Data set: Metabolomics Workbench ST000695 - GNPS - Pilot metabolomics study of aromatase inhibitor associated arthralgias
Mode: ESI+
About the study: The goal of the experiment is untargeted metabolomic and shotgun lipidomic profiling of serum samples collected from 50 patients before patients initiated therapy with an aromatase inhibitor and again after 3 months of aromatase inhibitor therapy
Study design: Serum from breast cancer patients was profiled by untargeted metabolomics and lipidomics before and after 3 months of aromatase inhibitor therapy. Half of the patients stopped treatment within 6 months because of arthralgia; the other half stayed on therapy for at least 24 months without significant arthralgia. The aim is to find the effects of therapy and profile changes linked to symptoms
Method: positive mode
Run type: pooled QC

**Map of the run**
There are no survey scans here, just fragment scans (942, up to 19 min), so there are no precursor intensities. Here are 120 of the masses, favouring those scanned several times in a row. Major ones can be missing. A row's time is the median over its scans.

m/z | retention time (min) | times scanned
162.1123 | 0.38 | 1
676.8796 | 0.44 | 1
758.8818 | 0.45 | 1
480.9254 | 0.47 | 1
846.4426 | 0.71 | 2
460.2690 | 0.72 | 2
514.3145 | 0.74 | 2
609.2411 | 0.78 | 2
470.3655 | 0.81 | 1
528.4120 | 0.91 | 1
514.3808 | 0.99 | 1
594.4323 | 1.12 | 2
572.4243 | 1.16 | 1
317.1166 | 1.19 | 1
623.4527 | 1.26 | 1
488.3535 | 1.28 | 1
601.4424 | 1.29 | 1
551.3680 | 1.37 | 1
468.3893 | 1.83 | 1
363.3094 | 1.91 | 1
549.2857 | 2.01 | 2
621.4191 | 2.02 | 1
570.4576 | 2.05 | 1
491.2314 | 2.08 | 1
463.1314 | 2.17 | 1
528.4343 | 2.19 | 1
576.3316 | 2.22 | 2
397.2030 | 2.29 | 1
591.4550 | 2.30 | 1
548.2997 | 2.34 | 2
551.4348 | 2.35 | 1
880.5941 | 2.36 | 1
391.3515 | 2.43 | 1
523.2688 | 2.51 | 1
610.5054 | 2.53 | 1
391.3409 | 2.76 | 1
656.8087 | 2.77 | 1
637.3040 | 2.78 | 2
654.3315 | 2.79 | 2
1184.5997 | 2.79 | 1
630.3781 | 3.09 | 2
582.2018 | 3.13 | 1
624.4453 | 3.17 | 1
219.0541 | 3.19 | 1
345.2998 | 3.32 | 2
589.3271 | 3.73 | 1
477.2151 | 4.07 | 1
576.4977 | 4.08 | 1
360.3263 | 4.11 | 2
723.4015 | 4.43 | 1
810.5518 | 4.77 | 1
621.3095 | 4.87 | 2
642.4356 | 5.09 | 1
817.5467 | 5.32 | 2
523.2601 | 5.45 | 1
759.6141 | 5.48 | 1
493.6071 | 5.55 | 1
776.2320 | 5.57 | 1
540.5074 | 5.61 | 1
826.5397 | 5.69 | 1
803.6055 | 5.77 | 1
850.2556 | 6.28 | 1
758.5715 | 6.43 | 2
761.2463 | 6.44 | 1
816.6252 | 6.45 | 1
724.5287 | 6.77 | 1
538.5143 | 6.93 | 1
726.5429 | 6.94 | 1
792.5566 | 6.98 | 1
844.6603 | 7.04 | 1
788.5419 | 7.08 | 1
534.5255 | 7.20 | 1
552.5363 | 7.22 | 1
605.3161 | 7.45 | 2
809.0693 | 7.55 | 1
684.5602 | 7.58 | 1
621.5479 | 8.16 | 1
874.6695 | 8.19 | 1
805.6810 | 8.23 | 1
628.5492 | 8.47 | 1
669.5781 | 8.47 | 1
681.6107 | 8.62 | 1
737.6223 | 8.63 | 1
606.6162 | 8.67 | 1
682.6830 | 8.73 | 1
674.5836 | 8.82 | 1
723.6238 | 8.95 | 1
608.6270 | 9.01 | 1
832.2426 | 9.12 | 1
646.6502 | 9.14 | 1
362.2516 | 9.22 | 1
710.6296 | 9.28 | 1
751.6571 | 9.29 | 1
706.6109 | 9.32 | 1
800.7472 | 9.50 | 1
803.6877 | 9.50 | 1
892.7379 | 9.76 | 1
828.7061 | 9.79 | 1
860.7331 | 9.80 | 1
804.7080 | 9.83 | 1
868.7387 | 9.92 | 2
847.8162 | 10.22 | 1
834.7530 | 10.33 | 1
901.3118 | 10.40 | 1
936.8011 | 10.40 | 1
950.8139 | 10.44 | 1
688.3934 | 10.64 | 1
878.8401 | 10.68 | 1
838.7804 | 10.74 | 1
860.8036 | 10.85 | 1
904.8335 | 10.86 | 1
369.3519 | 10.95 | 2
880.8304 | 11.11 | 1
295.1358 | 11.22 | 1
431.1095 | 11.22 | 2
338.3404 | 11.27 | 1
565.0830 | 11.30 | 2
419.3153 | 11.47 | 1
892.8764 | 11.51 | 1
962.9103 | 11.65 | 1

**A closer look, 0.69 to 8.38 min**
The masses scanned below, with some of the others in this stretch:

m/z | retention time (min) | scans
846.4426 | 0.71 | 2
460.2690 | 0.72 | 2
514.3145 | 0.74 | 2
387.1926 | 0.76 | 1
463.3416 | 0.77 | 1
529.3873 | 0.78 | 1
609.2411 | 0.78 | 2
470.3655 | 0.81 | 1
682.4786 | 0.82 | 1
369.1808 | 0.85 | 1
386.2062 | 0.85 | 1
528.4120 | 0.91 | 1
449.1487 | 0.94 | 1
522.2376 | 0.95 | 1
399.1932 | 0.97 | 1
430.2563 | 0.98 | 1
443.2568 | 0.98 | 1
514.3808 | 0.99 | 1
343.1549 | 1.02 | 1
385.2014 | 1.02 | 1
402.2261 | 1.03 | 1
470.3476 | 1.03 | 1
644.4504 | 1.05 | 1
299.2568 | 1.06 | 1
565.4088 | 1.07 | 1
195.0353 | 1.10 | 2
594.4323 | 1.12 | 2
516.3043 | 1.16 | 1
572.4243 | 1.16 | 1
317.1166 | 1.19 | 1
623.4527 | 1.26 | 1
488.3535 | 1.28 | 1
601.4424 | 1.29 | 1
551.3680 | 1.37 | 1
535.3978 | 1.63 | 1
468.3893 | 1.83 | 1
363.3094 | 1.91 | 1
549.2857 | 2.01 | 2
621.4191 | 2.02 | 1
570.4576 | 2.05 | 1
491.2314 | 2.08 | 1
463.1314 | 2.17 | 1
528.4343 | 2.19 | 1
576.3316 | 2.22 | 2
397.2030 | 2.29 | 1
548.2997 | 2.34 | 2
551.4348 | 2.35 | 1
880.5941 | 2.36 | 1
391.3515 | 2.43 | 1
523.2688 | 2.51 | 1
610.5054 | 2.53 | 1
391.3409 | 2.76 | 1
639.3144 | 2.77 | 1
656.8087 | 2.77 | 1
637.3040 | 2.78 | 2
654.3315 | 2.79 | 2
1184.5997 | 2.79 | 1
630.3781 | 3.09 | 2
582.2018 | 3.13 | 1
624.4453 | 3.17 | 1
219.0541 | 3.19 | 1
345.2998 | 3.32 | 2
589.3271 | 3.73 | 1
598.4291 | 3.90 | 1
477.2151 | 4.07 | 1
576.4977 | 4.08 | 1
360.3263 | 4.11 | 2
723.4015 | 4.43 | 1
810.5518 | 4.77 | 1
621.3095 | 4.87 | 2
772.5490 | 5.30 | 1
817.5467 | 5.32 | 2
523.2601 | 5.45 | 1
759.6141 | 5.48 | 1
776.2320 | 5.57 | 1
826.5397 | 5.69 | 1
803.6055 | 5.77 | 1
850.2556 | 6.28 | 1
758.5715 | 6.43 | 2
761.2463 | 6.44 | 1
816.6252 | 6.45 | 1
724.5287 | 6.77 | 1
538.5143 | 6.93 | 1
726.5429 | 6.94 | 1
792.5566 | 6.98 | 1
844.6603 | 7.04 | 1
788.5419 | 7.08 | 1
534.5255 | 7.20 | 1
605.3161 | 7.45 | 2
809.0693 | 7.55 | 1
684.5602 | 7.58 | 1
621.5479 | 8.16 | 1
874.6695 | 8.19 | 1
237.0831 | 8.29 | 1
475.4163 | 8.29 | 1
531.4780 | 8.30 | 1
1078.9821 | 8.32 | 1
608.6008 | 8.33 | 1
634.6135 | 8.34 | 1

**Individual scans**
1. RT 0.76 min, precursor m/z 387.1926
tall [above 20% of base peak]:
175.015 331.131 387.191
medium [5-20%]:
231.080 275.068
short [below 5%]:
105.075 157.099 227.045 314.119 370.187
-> Precursor loses C4H8 to 331.131. Assigned product ions: 331.131 C17H19N2O5+, 275.068 C13H11N2O5+, 227.045 C12H7N2O3+. Best ion formula, uncertain: C21H27N2O5+.

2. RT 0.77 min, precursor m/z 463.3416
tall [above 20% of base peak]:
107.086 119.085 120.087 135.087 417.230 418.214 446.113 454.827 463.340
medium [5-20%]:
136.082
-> Low-mass fragments fit 107.086 C8H11+. No formula scored well. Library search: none.

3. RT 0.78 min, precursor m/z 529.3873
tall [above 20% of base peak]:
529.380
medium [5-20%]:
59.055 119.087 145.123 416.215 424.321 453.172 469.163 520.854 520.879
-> Low-mass fragments fit 145.123 C8H17O2+, 119.087 C9H11+. No formula scored well. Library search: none.

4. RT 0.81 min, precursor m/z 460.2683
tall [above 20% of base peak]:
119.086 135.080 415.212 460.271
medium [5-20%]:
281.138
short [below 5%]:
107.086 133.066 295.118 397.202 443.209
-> Precursor loses C2H7N to 415.212. Fragments: 415.212 C24H31O6+, 281.138 C15H21O5+, 135.080 C9H11O+, 119.086 C9H11+. Best ion formula, uncertain: C26H38NO6+.

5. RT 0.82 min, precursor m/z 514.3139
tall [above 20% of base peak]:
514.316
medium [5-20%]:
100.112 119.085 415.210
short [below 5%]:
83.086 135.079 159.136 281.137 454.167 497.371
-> Low-mass fragments fit 119.085 C9H11+, 100.112 C6H14N+, 83.086 C6H11+. Tentative formulas, best first: C28H45NNaO6+, score 0.10. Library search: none.

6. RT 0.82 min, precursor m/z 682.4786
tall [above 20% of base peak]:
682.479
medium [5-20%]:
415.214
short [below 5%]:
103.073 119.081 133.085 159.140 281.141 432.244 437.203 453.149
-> Low-mass fragments fit 119.081 C4H11N2O2+. No formula scored well. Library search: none.

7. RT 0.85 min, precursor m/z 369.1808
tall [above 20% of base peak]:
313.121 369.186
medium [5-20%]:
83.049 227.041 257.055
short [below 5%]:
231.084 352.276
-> Tentative formulas, best first: C21H25N2O4+, score 0.46. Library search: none.

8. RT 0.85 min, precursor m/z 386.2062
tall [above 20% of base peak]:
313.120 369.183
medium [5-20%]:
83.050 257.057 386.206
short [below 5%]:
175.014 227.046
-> Fragments: 369.183 C19H30O5P+, 313.120 C15H22O5P+, 257.057 C11H14O5P+, 83.050 C5H7O+. Best ion formula, uncertain: C19H33NO5P+.

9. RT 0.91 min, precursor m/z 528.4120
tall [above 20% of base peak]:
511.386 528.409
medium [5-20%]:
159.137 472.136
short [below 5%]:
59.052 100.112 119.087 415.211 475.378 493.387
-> Precursor loses NH3 to 511.386. Low-mass fragments fit 100.112 C6H14N+. No formula scored well. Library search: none.

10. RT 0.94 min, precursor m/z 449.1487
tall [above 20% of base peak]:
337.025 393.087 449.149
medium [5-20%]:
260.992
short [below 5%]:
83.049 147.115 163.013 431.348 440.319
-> Precursor loses C4H8 to 393.087. Best ion formula, uncertain: C19H31O8P2+. This scan alone may not settle the call.
Candidates for C19H30O8P2 [M+H]+, with the chance of each:
- 32% CC(C)(C)c1ccc(OP2(=O)OCC3(COP(=O)(O)OC3)CO2)c(C(C)(C)C)c1
- 68% other

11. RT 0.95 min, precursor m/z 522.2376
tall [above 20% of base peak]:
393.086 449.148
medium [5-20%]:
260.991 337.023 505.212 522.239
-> Tentative formulas, best first: C23H40NO10S+, score 0.52. If right, neutral C23H36O10S, [M+NH4]+. Assuming C23H40NO10S+: assigned ions: 505.212 C23H37O10S+, 449.148 C19H29O10S+, 393.086 C15H21O10S+, 337.023 C11H13O10S+, 260.991 C5H9O10S+. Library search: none.

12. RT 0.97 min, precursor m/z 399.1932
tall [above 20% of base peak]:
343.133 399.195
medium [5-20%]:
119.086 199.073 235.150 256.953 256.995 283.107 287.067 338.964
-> Precursor loses C4H8 to 343.133. Low-mass fragments fit 119.086 C9H11+. No formula scored well. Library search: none.

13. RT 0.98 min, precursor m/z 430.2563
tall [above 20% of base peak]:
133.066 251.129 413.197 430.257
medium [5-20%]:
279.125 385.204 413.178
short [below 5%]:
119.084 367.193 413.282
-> Tentative formulas, best first: C25H36NO5+, score 0.10. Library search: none.

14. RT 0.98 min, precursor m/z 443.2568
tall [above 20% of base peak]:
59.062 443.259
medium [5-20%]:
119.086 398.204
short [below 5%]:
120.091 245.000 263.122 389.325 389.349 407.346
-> Low-mass fragments fit 119.086 C9H11+. No formula scored well. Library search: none.

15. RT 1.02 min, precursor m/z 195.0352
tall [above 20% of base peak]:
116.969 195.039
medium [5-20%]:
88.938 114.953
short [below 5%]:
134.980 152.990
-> Likely inorganic or metal-containing ion.

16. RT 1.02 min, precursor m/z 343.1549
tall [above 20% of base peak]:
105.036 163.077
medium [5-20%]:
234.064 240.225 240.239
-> Composition C20H23O5+; not identified further. This scan alone may not settle the call. Some main peaks are unassigned, so the spectrum may be mixed.

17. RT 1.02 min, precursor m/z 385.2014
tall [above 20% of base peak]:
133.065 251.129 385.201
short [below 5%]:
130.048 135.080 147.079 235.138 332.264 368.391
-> Fragments: 251.129 C14H19O4+, 135.080 C9H11O+, 133.065 C9H9O+. C23H29O5+; most likely C23H28O5 as [M+H]+. No structure assigned.

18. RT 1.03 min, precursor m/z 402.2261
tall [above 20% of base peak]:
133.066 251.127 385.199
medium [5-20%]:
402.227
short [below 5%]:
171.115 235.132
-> Appears at about the same time as scan 17, and together they fit one molecule, C23H28O5, as [M+H]+ there and [M+NH4]+ here. The ion is then C23H32NO5+.

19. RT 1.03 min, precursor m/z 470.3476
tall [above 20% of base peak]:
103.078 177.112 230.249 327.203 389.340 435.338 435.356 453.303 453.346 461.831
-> Best ion formula, uncertain: C26H48NO6+.

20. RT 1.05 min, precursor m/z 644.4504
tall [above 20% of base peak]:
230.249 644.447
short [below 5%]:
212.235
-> Tentative formulas, best first: C38H62NO7+, score 0.37. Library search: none.

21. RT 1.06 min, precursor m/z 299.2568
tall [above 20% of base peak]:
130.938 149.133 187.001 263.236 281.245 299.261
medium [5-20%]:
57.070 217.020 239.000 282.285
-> Precursor loses 2 H2O to 263.236. Composition C18H35O3+; not identified further. This scan alone may not settle the call.

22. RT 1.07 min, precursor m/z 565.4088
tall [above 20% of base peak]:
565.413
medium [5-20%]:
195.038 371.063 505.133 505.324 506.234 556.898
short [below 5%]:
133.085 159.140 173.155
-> Low-mass fragments fit 173.155 C10H21O2+. No formula scored well. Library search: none.

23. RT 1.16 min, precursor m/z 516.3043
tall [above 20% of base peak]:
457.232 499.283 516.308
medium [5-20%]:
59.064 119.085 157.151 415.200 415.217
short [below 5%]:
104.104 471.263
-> Precursor loses C3H9N to 457.232. Fragment formulas: 499.283 C24H45NaO7P+, 457.232 C21H39NaO7P+. Likely the lipid LPC 16:1 (C24H48NO7P, [M+Na]+).

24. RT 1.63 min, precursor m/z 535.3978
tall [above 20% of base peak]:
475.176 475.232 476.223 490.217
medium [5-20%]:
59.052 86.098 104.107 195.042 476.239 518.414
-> Low-mass fragments fit 104.107 C5H14NO+, 86.098 C5H12N+. Commonly read as 104.107 (choline), though other structures fit. No formula scored well. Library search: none.

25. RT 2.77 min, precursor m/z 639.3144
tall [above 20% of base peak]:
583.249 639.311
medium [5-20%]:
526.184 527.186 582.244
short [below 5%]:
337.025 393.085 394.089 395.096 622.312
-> Tentative formulas, best first: C29H52O13P+, score 0.12; C34H48NaO10+, score 0.11. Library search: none.

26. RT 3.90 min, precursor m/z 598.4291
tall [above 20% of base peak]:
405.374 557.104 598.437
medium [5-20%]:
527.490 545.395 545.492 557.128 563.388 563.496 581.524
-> C33H60NO8+; most likely C33H56O8 as [M+NH4]+. No structure assigned. This scan alone may not settle the call.
Candidates for C33H56O8 [M+NH4]+, with the chance of each:
- 15% CCCCCCCCCCCCCCCCCCCCCc1cc(O)cc(OC2OC(C(=O)O)C(O)C(O)C2O)c1 (in silico)
- 85% other

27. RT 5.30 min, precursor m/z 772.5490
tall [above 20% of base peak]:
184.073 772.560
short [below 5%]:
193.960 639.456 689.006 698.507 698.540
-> Assigned ions: 639.456 C40H64O4P+, 184.073 C5H15NO4P+. Likely the lipid PC 34:3;O (C42H78NO9P, [M+H]+).

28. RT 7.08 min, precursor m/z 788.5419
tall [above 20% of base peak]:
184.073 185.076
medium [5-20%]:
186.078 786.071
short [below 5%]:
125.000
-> Likely the lipid PS 36:2 (C42H78NO10P, [M+H]+).

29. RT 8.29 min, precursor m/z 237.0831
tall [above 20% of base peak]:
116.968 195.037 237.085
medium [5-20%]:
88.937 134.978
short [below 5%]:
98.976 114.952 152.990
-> Likely inorganic or metal-containing ion.

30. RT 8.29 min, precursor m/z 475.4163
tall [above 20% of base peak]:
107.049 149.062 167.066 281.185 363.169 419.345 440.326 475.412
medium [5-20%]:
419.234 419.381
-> Best ion formula, uncertain: C31H55O3+. This scan alone may not settle the call. Some main peaks are unassigned, so the spectrum may be mixed.

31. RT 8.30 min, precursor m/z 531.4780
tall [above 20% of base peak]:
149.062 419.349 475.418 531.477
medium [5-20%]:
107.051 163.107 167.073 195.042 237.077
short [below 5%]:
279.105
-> Precursor loses C4H8 to 475.418. Composition C35H63O3+; not identified further. This scan alone may not settle the call.

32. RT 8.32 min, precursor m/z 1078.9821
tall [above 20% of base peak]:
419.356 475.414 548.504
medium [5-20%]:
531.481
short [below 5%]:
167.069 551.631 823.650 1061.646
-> Best ion formula, uncertain: C70H128NO6+. This ion alone may not settle the call. Some main peaks are unassigned, so the spectrum may be mixed.

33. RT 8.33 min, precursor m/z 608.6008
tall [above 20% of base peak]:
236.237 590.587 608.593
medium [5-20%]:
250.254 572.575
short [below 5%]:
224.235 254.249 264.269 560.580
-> Tentatively the lipid Cer 39:1;O2 (C39H77NO3, [M+H]+).

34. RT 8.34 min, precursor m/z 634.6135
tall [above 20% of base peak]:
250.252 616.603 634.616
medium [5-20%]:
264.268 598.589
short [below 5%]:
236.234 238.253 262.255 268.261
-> Precursor loses H2O to 616.603. Fragments: 616.603 C41H78NO2+, 264.268 C18H34N+, 250.252 C17H32N+. C41H80NO3+; most likely C41H79NO3 as [M+H]+. No structure assigned. Class: Sphingolipids.

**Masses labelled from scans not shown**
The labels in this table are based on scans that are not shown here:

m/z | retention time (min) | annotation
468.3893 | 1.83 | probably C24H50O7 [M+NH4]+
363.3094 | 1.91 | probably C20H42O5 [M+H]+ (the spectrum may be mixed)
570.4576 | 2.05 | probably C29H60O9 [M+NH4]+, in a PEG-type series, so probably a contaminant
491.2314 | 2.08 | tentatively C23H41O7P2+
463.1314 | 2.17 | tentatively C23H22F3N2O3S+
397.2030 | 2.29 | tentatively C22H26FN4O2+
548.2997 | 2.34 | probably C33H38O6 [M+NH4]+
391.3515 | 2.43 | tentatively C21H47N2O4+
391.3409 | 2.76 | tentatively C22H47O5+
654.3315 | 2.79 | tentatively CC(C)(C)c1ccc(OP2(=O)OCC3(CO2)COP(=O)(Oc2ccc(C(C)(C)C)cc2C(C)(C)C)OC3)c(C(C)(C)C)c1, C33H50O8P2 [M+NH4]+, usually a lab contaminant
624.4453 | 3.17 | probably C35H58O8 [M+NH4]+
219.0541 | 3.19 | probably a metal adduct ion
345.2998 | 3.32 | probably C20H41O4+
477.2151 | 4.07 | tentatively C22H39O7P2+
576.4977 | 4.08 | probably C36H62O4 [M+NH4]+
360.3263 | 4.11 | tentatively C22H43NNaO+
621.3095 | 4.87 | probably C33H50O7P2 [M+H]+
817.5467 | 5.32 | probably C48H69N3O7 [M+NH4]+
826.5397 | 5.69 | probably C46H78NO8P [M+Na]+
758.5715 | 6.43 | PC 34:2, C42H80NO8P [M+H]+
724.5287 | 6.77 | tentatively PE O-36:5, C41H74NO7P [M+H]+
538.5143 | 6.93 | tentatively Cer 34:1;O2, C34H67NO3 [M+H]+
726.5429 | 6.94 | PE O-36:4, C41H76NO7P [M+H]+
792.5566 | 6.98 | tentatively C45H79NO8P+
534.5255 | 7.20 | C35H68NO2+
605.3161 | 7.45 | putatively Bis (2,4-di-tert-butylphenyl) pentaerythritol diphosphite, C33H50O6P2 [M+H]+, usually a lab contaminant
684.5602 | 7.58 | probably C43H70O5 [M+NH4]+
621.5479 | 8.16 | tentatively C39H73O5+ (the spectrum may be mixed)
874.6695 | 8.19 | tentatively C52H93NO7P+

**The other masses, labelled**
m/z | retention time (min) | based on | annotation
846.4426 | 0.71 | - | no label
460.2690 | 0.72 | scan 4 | tentatively C26H38NO6+
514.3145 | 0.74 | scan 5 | no label
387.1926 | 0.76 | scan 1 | tentatively C21H27N2O5+
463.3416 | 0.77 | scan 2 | no label
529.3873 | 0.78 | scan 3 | no label
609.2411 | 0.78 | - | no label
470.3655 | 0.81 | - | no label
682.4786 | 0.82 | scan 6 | no label
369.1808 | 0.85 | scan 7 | no label
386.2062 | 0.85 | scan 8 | tentatively C19H33NO5P+
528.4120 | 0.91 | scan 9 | no label
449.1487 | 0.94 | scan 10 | tentatively C19H31O8P2+
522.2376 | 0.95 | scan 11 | no label
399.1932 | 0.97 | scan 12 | no label
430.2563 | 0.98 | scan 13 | no label
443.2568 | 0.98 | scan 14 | no label
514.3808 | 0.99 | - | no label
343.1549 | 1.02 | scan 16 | probably C20H23O5+ (the spectrum may be mixed)
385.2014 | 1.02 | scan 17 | probably C23H28O5 [M+H]+
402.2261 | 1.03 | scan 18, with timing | probably [M+NH4]+ of the molecule that gives 385.2014 (C23H28O5)
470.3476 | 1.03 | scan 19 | tentatively C26H48NO6+
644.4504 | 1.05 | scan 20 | no label
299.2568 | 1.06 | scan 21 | probably C18H35O3+
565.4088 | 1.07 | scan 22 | no label
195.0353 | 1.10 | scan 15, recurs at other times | probably an inorganic or metal-containing ion (perhaps background, or a peak's tail)
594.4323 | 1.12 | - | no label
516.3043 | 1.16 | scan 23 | likely LPC 16:1, C24H48NO7P [M+Na]+
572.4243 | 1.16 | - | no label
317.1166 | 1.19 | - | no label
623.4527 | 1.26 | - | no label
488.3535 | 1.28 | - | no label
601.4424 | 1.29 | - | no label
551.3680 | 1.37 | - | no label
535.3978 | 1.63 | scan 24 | no label
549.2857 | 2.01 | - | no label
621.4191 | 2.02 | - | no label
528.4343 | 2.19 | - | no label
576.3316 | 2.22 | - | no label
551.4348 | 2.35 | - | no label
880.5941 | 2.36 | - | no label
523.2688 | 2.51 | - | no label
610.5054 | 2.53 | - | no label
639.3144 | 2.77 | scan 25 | no label
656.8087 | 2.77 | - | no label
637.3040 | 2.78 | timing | probably [M+H]+ of the molecule that gives 654.3315 (C33H50O8P2), usually a lab contaminant
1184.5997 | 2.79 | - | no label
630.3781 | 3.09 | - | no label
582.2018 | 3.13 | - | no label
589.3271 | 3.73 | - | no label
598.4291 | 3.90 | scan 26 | probably C33H56O8 [M+NH4]+
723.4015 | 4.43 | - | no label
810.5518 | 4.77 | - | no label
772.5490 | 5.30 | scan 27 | likely PC 34:3;O, C42H78NO9P [M+H]+
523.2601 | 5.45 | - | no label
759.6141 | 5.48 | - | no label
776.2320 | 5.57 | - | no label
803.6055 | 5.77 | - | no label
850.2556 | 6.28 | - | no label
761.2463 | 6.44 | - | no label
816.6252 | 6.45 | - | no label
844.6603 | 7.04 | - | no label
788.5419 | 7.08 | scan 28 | likely PS 36:2, C42H78NO10P [M+H]+
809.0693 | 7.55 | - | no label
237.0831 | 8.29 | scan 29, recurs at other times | probably an inorganic or metal-containing ion (perhaps background, or a peak's tail)
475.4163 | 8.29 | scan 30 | tentatively C31H55O3+ (the spectrum may be mixed)
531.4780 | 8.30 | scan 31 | probably C35H63O3+
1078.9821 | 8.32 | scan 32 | tentatively C70H128NO6+ (the spectrum may be mixed)
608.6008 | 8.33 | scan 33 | tentatively Cer 39:1;O2, C39H77NO3 [M+H]+
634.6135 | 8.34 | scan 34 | probably C41H79NO3 [M+H]+

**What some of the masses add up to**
- At 1.02 min, 2 masses probably come from one molecule, C23H28O5: 385.2014 [M+H]+ and 402.2261 [M+NH4]+.
- At 2.79 min, 2 masses probably come from one molecule, tentatively CC(C)(C)c1ccc(OP2(=O)OCC3(CO2)COP(=O)(Oc2ccc(C(C)(C)C)cc2C(C)(C)C)OC3)c(C(C)(C)C)c1 (C33H50O8P2), usually a lab contaminant: 654.3315 [M+NH4]+ and 637.3040 [M+H]+.